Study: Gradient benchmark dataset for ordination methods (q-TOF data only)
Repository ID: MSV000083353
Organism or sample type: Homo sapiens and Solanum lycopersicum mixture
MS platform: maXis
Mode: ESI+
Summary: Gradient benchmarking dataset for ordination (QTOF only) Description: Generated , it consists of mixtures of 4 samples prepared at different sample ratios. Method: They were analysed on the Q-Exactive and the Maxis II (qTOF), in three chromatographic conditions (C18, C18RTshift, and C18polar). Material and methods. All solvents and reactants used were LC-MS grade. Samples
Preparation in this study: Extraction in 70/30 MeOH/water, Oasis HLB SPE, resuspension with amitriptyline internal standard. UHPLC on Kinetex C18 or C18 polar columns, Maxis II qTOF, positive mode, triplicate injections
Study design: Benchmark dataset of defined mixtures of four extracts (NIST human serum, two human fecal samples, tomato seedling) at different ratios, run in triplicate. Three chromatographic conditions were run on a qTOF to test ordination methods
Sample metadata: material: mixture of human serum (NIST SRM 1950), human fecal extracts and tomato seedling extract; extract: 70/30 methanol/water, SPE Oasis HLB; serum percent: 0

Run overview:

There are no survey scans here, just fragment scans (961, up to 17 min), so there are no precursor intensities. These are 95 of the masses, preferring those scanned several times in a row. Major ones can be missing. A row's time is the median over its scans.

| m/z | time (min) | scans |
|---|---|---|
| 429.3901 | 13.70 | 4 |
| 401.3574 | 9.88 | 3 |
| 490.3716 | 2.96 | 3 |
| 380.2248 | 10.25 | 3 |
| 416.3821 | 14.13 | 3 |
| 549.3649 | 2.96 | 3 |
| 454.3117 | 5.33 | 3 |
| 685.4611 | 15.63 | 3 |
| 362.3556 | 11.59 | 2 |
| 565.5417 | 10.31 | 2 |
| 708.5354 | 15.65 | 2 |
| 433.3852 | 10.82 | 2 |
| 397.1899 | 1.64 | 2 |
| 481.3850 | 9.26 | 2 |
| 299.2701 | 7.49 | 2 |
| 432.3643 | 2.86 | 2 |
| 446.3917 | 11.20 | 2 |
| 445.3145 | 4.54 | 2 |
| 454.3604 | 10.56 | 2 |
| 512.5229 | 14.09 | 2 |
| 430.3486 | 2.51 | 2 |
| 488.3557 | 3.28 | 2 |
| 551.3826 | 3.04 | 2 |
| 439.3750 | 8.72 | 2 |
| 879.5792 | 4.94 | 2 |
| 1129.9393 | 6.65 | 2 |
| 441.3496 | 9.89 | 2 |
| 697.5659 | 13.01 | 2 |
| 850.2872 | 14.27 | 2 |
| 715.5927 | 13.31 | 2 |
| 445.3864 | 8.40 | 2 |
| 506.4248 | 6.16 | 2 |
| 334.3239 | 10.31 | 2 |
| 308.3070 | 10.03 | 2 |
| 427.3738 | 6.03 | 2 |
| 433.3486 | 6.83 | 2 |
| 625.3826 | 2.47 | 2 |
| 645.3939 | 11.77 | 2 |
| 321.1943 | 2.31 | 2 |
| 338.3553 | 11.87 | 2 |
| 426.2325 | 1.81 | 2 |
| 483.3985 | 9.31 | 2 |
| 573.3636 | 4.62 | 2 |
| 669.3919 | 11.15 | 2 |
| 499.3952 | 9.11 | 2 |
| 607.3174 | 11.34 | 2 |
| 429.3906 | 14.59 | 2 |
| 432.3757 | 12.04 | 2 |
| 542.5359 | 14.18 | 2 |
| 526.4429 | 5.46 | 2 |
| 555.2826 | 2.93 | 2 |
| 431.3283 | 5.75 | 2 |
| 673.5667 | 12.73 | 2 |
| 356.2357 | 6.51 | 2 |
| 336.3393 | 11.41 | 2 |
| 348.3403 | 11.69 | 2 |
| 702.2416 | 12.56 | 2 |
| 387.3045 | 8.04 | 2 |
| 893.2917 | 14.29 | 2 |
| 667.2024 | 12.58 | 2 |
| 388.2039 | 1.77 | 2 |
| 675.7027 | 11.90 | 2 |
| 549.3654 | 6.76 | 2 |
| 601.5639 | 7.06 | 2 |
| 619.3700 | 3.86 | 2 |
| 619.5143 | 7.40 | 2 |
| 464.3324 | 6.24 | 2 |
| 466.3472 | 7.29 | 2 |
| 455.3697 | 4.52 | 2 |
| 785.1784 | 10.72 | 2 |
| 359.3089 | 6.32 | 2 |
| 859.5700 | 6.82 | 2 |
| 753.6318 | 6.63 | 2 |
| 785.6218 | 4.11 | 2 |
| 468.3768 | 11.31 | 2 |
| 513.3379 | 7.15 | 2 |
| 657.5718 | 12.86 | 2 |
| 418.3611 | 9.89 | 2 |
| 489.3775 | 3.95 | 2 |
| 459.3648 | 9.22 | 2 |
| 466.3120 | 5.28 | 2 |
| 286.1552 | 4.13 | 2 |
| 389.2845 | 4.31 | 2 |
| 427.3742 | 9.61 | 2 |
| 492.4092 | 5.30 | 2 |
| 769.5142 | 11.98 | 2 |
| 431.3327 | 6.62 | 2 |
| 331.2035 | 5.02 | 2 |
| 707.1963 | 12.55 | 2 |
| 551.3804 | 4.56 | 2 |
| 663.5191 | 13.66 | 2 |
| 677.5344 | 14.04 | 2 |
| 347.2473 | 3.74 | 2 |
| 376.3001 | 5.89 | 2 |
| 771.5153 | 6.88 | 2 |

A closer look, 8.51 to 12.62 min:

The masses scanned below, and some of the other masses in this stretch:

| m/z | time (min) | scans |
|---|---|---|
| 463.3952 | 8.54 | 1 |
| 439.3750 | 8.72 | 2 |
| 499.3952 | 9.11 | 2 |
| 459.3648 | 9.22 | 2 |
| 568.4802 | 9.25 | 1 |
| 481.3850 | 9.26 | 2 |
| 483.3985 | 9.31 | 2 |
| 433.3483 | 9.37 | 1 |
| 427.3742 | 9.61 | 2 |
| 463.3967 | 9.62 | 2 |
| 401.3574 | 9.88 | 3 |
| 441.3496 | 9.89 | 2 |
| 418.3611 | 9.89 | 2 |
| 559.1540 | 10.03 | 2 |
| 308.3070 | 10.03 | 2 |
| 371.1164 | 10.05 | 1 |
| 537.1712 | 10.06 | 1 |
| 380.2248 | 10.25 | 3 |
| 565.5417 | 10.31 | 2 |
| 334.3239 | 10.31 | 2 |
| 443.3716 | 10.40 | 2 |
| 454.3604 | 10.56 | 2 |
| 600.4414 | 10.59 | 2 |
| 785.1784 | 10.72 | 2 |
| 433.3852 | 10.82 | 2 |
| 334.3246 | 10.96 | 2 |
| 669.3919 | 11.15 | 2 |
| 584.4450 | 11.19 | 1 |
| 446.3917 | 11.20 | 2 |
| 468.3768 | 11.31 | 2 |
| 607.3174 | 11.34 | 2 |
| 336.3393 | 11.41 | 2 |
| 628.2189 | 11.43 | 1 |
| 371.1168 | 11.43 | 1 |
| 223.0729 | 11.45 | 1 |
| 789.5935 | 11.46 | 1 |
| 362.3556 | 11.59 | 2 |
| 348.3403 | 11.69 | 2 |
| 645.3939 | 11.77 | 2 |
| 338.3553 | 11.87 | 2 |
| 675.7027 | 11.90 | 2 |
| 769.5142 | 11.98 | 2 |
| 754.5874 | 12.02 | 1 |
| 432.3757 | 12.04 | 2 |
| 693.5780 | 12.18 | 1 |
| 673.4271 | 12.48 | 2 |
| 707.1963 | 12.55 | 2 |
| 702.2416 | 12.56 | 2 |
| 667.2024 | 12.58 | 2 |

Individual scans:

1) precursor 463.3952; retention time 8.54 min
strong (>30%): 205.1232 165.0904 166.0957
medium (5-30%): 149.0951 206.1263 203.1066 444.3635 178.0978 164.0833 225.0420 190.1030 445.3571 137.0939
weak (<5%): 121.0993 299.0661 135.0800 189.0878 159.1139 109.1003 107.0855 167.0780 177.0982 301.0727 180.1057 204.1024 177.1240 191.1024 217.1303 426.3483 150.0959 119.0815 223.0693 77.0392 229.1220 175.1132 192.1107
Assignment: Tentative composition C29H52NO3+. The selected precursor is its M+1 isotope peak.

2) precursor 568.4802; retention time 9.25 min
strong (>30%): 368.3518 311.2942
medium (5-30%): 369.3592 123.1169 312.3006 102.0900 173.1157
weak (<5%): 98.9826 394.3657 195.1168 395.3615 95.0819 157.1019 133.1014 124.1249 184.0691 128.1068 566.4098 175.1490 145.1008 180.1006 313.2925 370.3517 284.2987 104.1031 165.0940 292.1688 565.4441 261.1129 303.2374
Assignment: Tentative composition C30H66NO8+. This spectrum alone may not be enough to confirm it.

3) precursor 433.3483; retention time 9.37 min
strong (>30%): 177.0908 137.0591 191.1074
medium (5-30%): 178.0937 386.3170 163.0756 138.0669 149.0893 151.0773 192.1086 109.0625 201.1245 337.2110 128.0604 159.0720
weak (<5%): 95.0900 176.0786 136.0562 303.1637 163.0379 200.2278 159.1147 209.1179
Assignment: Tentative composition C29H46NaO+. Another ion of the same compound would help confirm this. Much of the strong signal is not assigned to this ion.

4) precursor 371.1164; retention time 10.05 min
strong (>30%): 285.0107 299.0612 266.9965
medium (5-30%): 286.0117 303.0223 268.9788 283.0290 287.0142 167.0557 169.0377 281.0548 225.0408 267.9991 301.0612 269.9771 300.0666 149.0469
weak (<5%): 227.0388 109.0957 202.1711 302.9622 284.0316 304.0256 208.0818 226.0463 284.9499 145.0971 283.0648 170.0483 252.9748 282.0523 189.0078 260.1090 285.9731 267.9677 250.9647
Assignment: Likely siloxane background ion.

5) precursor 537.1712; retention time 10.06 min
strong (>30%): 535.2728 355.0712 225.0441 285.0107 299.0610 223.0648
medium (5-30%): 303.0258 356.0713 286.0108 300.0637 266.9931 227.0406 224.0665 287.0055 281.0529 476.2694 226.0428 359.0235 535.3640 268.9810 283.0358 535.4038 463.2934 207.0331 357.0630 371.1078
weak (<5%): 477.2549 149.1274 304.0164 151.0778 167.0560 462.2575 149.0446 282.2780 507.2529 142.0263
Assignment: Likely siloxane background ion.

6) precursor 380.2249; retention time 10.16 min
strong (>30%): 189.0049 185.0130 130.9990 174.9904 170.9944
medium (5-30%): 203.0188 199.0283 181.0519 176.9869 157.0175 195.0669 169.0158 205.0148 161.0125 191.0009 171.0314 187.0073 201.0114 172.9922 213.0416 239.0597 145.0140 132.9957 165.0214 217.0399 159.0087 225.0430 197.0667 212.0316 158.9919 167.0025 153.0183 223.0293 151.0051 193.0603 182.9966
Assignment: Likely metal adduct ion.

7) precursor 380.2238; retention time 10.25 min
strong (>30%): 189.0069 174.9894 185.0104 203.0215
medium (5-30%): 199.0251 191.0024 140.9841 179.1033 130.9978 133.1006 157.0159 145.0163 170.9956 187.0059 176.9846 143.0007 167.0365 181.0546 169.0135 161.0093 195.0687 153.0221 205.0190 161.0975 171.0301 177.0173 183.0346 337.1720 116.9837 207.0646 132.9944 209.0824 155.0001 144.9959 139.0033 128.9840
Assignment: Likely metal adduct ion.

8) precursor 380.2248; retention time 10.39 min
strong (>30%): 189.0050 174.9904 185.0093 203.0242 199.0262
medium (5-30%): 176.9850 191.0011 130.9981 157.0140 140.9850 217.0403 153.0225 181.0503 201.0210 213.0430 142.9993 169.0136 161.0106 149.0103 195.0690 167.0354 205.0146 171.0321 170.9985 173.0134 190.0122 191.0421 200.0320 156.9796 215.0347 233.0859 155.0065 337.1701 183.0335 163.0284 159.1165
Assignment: Likely metal adduct ion.

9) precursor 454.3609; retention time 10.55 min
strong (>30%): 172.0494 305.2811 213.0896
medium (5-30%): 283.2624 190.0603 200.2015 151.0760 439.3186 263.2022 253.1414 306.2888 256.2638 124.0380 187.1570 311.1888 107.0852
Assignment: Tentative composition C28H49NNaO2+. Another ion of the same compound would help confirm this.
Peaks:
- m/z 107.0852 C8H11+
- m/z 151.0760 C9H11O2+
- m/z 200.2015 C12H26NO+
- m/z 256.2638 C16H34NO+ loss of C12H15NaO
- m/z 263.2022 C17H27O2+ loss of C11H22NNa
- m/z 283.2624 C18H35O2+ loss of C10H14NNa

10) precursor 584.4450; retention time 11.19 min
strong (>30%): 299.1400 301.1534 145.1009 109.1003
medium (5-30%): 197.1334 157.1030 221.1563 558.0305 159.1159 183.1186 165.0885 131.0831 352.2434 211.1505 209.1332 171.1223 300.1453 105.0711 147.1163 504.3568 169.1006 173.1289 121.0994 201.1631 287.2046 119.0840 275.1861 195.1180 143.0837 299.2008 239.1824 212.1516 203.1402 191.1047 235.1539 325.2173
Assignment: Tentative composition C40H58NO2+. A better scan would help confirm this.
Peaks:
- m/z 105.0711 C8H9+
- m/z 109.1003 C8H13+
- m/z 119.0840 C9H11+
- m/z 121.0994 C9H13+
- m/z 143.0837 C11H11+
- m/z 145.1009 C11H13+
- m/z 147.1163 C11H15+
- m/z 159.1159 C12H15+
- m/z 169.1006 C13H13+
- m/z 183.1186 C14H15+
- m/z 191.1047 C12H15O2+
- m/z 195.1180 C15H15+
- m/z 197.1334 C15H17+
- m/z 201.1631 C15H21+
- m/z 209.1332 C16H17+
- m/z 211.1505 C16H19+
- m/z 299.1400 C22H19O+
- m/z 299.2008 C20H27O2+
- m/z 325.2173 C22H29O2+
- m/z 504.3568 C37H46N+

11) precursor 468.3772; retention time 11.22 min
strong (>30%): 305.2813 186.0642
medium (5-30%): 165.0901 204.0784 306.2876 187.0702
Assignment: Tentative composition C29H51NNaO2+. Another ion of the same compound would help confirm this.

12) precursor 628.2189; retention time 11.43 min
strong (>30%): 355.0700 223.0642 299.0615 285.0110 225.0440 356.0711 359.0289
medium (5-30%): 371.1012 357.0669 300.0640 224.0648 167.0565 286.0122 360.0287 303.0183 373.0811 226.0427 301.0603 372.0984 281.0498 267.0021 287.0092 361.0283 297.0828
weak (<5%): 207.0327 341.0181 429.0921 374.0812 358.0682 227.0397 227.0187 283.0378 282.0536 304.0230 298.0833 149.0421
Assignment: Likely siloxane background ion.

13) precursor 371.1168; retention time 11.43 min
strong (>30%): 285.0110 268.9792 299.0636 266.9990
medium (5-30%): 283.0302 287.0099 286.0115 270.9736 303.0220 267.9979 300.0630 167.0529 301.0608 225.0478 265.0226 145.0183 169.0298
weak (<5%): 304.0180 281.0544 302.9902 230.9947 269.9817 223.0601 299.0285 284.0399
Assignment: Likely siloxane background ion.

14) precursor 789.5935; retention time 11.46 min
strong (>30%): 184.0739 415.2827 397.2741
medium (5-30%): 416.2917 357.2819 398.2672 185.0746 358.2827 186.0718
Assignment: Ion C46H82N2O6P+, likely [M+H]+ of C46H81N2O6P; structure open. A better scan would help confirm this.
Peaks:
- m/z 357.2819 C24H37O2+

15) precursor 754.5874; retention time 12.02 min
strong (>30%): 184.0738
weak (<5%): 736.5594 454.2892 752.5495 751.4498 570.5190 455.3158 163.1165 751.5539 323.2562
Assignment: Tentatively the lipid SM 37:5;O2 (C42H77N2O6P, [M+NH4]+).

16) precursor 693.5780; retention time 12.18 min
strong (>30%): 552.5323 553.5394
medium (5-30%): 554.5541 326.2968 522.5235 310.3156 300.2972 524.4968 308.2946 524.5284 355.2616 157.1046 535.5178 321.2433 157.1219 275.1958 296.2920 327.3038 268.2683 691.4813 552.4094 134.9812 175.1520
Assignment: Likely inorganic or metal-containing ion. A better scan would help confirm this.

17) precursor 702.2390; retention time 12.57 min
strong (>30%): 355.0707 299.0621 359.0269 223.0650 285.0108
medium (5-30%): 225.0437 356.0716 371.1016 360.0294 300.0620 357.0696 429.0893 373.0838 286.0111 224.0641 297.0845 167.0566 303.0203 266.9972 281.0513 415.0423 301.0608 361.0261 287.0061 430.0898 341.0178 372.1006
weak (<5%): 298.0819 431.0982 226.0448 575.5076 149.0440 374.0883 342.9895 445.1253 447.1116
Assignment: Likely siloxane background ion.

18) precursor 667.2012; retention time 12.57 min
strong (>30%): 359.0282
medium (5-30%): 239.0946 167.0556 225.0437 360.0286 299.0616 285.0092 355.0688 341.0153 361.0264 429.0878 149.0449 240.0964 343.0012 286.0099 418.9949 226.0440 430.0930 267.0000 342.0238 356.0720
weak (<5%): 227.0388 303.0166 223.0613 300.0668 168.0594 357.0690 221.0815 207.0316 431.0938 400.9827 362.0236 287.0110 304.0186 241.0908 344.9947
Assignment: Likely siloxane background ion.

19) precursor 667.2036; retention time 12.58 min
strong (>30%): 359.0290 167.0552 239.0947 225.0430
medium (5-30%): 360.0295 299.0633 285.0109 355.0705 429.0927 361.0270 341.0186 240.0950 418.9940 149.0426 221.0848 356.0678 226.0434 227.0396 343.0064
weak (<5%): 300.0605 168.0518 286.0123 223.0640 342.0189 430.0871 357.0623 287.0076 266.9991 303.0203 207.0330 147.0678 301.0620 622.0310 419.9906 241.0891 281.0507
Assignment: Likely siloxane background ion.

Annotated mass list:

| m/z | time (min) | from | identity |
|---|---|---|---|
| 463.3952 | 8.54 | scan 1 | perhaps an isotope peak of C29H52NO3+ |
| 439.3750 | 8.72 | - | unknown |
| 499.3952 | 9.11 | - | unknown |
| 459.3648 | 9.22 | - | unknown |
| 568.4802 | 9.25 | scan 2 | tentatively C30H66NO8+ |
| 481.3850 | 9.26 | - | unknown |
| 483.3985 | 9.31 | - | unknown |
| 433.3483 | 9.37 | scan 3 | tentatively C29H46NaO+ (the spectrum may be mixed) |
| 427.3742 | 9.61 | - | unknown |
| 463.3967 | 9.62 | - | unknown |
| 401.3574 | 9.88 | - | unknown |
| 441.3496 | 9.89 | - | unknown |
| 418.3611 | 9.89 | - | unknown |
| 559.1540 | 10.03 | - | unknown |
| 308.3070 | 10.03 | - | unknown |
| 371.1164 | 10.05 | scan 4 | probably a siloxane background ion |
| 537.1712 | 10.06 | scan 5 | probably a siloxane background ion |
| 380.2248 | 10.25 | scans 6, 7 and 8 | probably a metal adduct ion |
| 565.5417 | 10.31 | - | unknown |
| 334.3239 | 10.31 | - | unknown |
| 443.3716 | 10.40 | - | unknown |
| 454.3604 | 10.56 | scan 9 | tentatively C28H49NNaO2+ |
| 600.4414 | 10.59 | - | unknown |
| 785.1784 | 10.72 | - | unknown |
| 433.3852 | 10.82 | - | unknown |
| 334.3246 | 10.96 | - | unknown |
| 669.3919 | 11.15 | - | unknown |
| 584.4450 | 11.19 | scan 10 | tentatively C40H58NO2+ |
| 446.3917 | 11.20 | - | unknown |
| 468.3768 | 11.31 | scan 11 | tentatively C29H51NNaO2+ |
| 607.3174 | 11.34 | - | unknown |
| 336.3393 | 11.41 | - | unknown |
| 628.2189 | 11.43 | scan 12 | probably a siloxane background ion |
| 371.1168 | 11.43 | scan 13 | probably a siloxane background ion |
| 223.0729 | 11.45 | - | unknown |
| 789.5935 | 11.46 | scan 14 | probably C46H81N2O6P [M+H]+ |
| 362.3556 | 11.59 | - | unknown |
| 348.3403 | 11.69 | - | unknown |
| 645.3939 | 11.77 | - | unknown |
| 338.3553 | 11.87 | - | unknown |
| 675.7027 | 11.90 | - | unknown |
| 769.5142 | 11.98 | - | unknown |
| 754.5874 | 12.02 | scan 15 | tentatively SM 37:5;O2, C42H77N2O6P [M+NH4]+ |
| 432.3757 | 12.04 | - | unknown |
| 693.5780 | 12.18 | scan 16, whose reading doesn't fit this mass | unknown |
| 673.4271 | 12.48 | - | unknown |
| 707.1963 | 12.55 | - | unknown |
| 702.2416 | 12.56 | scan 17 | probably a siloxane background ion |
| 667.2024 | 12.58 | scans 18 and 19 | probably a siloxane background ion |